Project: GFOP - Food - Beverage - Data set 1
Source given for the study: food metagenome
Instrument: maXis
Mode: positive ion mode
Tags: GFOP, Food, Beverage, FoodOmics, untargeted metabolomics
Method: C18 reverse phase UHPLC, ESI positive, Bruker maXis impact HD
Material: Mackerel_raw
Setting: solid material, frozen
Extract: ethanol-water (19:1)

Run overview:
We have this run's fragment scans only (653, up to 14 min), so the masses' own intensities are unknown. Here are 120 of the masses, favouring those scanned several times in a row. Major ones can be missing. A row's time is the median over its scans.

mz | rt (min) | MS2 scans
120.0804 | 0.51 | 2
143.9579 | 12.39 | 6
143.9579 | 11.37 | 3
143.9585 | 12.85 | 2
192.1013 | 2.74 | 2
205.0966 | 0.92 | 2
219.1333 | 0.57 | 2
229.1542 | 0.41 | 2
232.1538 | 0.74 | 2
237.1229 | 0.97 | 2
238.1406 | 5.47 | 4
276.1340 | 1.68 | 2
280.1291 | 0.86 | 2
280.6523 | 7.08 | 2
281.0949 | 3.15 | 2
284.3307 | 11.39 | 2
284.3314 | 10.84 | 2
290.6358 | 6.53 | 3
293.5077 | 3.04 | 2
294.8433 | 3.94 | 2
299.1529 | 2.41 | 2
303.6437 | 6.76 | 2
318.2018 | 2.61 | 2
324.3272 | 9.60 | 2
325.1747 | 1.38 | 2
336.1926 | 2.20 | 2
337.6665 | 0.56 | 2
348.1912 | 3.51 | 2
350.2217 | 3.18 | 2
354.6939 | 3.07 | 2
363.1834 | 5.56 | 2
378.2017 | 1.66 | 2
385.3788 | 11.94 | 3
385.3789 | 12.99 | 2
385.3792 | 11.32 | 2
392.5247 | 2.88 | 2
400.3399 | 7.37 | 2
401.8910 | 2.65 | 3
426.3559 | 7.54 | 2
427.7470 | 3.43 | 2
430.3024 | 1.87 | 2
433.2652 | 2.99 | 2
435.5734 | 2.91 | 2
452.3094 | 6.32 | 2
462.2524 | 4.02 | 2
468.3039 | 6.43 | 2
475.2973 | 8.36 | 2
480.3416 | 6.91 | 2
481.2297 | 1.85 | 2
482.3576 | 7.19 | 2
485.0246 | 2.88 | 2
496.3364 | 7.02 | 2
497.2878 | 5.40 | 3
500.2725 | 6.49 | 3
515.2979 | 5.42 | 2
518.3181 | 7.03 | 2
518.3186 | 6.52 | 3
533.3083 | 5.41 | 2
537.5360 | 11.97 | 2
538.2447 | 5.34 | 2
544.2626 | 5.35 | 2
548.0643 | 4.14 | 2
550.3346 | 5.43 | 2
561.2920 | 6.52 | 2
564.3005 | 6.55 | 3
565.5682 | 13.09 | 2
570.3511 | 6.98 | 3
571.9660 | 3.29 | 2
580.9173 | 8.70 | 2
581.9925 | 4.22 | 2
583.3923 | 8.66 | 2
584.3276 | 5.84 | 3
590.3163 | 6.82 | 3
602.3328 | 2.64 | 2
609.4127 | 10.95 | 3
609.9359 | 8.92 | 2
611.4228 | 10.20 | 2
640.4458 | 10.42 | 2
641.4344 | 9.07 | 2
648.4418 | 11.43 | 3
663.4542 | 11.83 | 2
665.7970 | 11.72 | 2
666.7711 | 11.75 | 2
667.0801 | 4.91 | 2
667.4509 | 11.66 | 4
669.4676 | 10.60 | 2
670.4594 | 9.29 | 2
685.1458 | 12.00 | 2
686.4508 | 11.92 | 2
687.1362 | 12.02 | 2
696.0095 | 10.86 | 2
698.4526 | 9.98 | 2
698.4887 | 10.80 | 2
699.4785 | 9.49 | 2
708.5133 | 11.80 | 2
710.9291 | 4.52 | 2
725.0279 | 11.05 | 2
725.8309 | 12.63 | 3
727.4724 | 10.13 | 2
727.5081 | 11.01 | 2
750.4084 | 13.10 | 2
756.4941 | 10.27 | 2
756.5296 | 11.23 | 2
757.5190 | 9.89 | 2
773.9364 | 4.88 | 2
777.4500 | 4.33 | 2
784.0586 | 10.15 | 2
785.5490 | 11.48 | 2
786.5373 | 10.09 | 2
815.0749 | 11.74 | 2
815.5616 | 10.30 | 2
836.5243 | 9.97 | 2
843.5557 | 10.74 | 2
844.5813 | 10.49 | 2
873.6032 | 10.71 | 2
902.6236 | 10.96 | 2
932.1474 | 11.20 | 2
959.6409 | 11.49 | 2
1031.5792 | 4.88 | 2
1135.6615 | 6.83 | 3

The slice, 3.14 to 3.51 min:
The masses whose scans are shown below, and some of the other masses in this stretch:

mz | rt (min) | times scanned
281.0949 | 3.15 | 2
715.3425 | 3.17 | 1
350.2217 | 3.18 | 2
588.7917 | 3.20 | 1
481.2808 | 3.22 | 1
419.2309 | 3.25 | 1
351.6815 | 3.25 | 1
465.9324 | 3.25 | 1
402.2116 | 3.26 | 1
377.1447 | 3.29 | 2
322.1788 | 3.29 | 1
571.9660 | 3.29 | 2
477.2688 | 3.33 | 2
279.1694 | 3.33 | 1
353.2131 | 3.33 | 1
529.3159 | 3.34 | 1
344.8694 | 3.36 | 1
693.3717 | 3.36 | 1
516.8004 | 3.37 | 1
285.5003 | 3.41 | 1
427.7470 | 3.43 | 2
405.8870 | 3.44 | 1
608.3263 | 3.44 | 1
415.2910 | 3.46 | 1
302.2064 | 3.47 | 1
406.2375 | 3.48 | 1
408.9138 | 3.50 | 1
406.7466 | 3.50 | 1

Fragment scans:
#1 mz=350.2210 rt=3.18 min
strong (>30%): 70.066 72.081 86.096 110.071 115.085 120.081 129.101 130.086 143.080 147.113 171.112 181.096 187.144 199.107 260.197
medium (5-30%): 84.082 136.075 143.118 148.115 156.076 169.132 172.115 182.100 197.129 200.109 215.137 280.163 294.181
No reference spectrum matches. No confident formula. Low-mass fragments fit 115.085 C5H11N2O+, 86.096 C5H12N+, 84.082 C5H10N+, 72.081 C4H10N+, 70.066 C4H8N+. Commonly read as 86.096 (leucine or isoleucine immonium), 84.082 (lysine or pipecolate immonium), 70.066 (proline immonium), though other structures fit.

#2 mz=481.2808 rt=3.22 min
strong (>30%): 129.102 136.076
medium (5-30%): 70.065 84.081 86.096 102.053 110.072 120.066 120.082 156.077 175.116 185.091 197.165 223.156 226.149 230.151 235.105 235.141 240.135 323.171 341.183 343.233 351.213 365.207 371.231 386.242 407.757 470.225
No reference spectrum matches. No confident formula. Low-mass fragments fit 102.053 C4H8NO2+, 86.096 C5H12N+, 84.081 C5H10N+, 70.065 C4H8N+. Commonly read as 84.081 (lysine or pipecolate immonium), though other structures fit.

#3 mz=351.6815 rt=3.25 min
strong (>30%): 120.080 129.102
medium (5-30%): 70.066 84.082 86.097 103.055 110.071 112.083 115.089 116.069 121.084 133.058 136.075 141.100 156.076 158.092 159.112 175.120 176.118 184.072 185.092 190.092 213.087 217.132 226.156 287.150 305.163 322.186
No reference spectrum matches. No confident formula. Low-mass fragments fit 116.069 C5H10NO2+, 86.097 C5H12N+, 84.082 C5H10N+, 70.066 C4H8N+. Commonly read as 84.082 (lysine or pipecolate immonium), 70.066 (proline immonium), though other structures fit.

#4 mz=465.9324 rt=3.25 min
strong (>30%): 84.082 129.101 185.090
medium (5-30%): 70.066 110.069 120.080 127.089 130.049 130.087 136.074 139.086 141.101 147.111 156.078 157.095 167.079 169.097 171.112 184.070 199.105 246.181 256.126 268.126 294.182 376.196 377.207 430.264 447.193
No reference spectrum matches. No confident formula. Low-mass fragments fit 84.082 C5H10N+, 70.066 C4H8N+. Commonly read as 84.082 (lysine or pipecolate immonium), 70.066 (proline immonium), though other structures fit.

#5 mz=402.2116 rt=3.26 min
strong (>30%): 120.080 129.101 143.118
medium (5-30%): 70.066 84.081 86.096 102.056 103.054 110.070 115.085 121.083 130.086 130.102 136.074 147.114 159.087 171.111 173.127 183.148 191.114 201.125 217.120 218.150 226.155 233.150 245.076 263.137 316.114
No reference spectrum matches. Ranked ion formulas (unconfirmed): C20H28N5O4+ 0.15. Low-mass fragments fit 115.085 C5H11N2O+, 102.056 C4H8NO2+, 86.096 C5H12N+, 84.081 C5H10N+, 70.066 C4H8N+. Commonly read as 86.096 (leucine or isoleucine immonium), 84.081 (lysine or pipecolate immonium), though other structures fit.

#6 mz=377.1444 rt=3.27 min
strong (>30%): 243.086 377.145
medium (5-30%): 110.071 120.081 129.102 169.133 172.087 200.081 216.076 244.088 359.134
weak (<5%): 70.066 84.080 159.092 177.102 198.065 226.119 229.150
Tentative: Riboflavin (C17H20N4O6, [M+H]+), Cc1cc2nc3c(O)nc(=O)nc-3n(CC(O)C(O)C(O)CO)c2cc1C, or a close isomer.
Peak formulas, by exact mass: 172.087: C10H10N3+; 198.065: C11H8N3O+; 200.081: C11H10N3O+; 359.134: C17H19N4O5+; 377.145: C17H21N4O6+ precursor

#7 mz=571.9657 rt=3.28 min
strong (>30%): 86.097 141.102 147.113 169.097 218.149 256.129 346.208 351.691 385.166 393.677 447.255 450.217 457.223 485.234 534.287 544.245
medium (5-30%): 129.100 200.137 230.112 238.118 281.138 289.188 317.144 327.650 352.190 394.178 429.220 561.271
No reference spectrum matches. No confident formula. Low-mass fragments fit 86.097 C5H12N+. Commonly read as 86.097 (leucine or isoleucine immonium), though other structures fit.

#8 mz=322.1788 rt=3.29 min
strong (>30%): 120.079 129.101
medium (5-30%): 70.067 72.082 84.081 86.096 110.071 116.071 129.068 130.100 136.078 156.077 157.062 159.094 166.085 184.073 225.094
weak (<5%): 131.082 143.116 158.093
Ion C16H24N3O4+, likely [M+H]+ of C16H23N3O4; structure open. Estimated probability 0.83.
Peak formulas, by exact mass: 72.082: C4H10N+; 84.081: C5H10N+; 86.096: C5H12N+; 110.071: C5H8N3+; 116.071: C5H10NO2+; 120.079: C8H10N+; 129.068: C10H9+; 129.101: C6H13N2O+; 131.082: C5H11N2O2+; 143.116: C7H15N2O+; 166.085: C9H12NO2+

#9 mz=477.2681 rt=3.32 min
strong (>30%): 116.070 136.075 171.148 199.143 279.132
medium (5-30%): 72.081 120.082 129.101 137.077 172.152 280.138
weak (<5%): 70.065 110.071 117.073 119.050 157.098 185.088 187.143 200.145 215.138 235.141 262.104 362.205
Ion C24H37N4O6+, likely [M+H]+ of C24H36N4O6; structure open. Estimated probability 0.99.
Possible structures for C24H36N4O6 [M+H]+ (probability): CC(C)C(N)C(=O)NC(C(=O)NC(Cc1ccc(O)cc1)C(=O)N1CCCC1C(=O)O)C(C)C (in silico): 0.22; none of these: 0.78
Peak formulas, by exact mass: 72.081: C4H10N+; 116.070: C5H10NO2+; 120.082: C8H10N+; 129.101: C6H13N2O+; 136.075: C8H10NO+; 157.098: C7H13N2O2+; 171.148: C9H19N2O+; 199.143: C10H19N2O2+; 279.132: C14H19N2O4+

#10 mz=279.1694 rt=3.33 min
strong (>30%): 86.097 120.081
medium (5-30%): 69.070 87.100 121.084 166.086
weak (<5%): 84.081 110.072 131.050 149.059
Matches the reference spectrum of H-Leu-Phe-OH. Formula C15H22N2O3, ion [M+H]+, structure CC(C)CC(N)C(=O)NC(Cc1ccccc1)C(=O)O. A positional isomer or stereoisomer could give the same spectrum. Belongs to Carboxylic acids and derivatives.
Peak formulas, by exact mass: 69.070: C5H9+; 84.081: C5H10N+; 86.097: C5H12N+; 120.081: C8H10N+; 166.086: C9H12NO2+

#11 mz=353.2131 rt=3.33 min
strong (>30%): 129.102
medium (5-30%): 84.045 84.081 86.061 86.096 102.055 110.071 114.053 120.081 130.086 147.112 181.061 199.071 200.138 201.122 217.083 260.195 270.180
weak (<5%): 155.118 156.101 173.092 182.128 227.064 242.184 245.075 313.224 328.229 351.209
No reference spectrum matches. No confident formula. Low-mass fragments fit 102.055 C4H8NO2+, 86.096 C5H12N+, 86.061 C4H8NO+, 84.081 C5H10N+, 84.045 C4H6NO+. Commonly read as 86.096 (leucine or isoleucine immonium), 84.081 (lysine or pipecolate immonium), though other structures fit.

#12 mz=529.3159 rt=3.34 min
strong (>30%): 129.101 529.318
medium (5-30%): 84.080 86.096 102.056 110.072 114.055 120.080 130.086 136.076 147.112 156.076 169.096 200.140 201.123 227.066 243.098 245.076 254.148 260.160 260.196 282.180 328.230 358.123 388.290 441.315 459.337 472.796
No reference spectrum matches. No confident formula. Low-mass fragments fit 114.055 C5H8NO2+, 102.056 C4H8NO2+, 86.096 C5H12N+, 84.080 C5H10N+. Commonly read as 84.080 (lysine or pipecolate immonium), though other structures fit.

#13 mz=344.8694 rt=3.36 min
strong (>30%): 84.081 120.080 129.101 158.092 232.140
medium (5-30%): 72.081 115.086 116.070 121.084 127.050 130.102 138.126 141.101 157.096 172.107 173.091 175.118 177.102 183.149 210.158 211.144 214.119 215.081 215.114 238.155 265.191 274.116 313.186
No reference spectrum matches. No confident formula. Low-mass fragments fit 116.070 C5H10NO2+, 115.086 C5H11N2O+, 84.081 C5H10N+, 72.081 C4H10N+. Commonly read as 84.081 (lysine or pipecolate immonium), though other structures fit.

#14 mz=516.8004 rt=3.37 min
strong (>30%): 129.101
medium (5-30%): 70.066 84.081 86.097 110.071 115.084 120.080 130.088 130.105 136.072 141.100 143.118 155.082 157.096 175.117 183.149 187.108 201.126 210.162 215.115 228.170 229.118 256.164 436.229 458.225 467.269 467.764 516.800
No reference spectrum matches. No confident formula. Low-mass fragments fit 115.084 C5H11N2O+, 86.097 C5H12N+, 84.081 C5H10N+, 70.066 C4H8N+. Commonly read as 84.081 (lysine or pipecolate immonium), though other structures fit.

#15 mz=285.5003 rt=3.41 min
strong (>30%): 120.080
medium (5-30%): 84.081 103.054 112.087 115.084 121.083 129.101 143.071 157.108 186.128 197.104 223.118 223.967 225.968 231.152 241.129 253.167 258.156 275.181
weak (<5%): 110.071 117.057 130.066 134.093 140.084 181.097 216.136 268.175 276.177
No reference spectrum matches. No confident formula. Low-mass fragments fit 84.081 C5H10N+.

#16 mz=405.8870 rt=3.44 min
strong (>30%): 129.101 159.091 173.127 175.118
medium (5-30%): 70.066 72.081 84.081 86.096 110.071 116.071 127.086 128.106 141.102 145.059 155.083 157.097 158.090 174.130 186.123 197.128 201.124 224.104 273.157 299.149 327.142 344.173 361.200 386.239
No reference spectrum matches. No confident formula. Low-mass fragments fit 116.071 C5H10NO2+, 86.096 C5H12N+, 84.081 C5H10N+, 72.081 C4H10N+, 70.066 C4H8N+. Commonly read as 84.081 (lysine or pipecolate immonium), 70.066 (proline immonium), though other structures fit.

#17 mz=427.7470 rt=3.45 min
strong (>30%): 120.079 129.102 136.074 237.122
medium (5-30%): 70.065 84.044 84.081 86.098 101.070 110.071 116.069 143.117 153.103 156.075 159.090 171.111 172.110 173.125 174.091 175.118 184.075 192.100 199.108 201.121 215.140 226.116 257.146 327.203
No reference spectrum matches. No confident formula. Low-mass fragments fit 116.069 C5H10NO2+, 101.070 C4H9N2O+, 84.081 C5H10N+, 70.065 C4H8N+.

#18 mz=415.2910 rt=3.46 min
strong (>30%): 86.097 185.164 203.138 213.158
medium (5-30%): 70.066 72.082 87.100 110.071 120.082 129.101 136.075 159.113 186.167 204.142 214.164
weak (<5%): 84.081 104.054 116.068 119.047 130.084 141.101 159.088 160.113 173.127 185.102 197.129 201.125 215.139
Ion C20H39N4O5+, likely [M+H]+ of C20H38N4O5; structure open. Estimated probability 0.93. Class: Polypeptides.
Peak formulas, by exact mass: 70.066: C4H8N+; 72.082: C4H10N+; 84.081: C5H10N+; 86.097: C5H12N+; 110.071: C5H8N3+; 120.082: C8H10N+; 129.101: C6H13N2O+; 136.075: C8H10NO+; 159.113: C7H15N2O2+; 173.127: C8H17N2O2+; 185.164: C10H21N2O+; 203.138: C9H19N2O3+; 213.158: C11H21N2O2+; 215.139: C10H19N2O3+

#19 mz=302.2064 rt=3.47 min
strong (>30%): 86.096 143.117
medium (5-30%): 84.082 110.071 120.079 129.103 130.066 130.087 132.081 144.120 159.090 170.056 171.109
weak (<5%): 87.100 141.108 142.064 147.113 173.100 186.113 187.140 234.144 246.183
Ion C14H28N3O4+, likely [M+H]+ of C14H27N3O4; structure open. Estimated probability 0.97.
Peak formulas, by exact mass: 86.096: C5H12N+; 110.071: C5H8N3+; 120.079: C8H10N+; 129.103: C6H13N2O+; 130.087: C6H12NO2+; 132.081: C9H10N+; 143.117: C7H15N2O+; 147.113: C6H15N2O2+; 159.090: C10H11N2+; 234.144: C9H20N3O4+

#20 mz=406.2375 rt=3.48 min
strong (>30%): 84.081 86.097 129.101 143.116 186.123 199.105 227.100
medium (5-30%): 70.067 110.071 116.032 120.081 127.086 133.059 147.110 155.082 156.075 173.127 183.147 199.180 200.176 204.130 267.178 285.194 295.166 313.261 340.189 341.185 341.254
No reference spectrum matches. No confident formula. Low-mass fragments fit 116.032 C4H6NO3+, 86.097 C5H12N+, 84.081 C5H10N+. Commonly read as 86.097 (leucine or isoleucine immonium), 84.081 (lysine or pipecolate immonium), though other structures fit.

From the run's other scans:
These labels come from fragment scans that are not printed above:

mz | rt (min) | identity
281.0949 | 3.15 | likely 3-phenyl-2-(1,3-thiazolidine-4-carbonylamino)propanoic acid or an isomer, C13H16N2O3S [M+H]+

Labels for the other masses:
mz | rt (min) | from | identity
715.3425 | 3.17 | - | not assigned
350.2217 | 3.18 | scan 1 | not assigned
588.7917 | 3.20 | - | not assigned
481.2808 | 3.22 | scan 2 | not assigned
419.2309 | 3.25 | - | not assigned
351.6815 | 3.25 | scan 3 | not assigned
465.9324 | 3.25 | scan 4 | not assigned
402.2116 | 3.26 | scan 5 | not assigned
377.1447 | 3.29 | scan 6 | tentatively Riboflavin or an isomer, C17H20N4O6 [M+H]+
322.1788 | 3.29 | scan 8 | probably C16H23N3O4 [M+H]+
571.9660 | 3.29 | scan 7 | not assigned
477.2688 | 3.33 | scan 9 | probably C24H36N4O6 [M+H]+
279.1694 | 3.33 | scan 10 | putatively H-Leu-Phe-OH or an isomer, C15H22N2O3 [M+H]+
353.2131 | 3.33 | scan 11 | not assigned
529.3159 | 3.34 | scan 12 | not assigned
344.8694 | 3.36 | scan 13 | not assigned
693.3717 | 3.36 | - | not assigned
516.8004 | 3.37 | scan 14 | not assigned
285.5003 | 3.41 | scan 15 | not assigned
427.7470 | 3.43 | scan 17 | not assigned
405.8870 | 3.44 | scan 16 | not assigned
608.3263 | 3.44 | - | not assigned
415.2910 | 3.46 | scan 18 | probably C20H38N4O5 [M+H]+
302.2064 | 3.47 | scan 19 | probably C14H27N3O4 [M+H]+
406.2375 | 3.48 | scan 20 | not assigned
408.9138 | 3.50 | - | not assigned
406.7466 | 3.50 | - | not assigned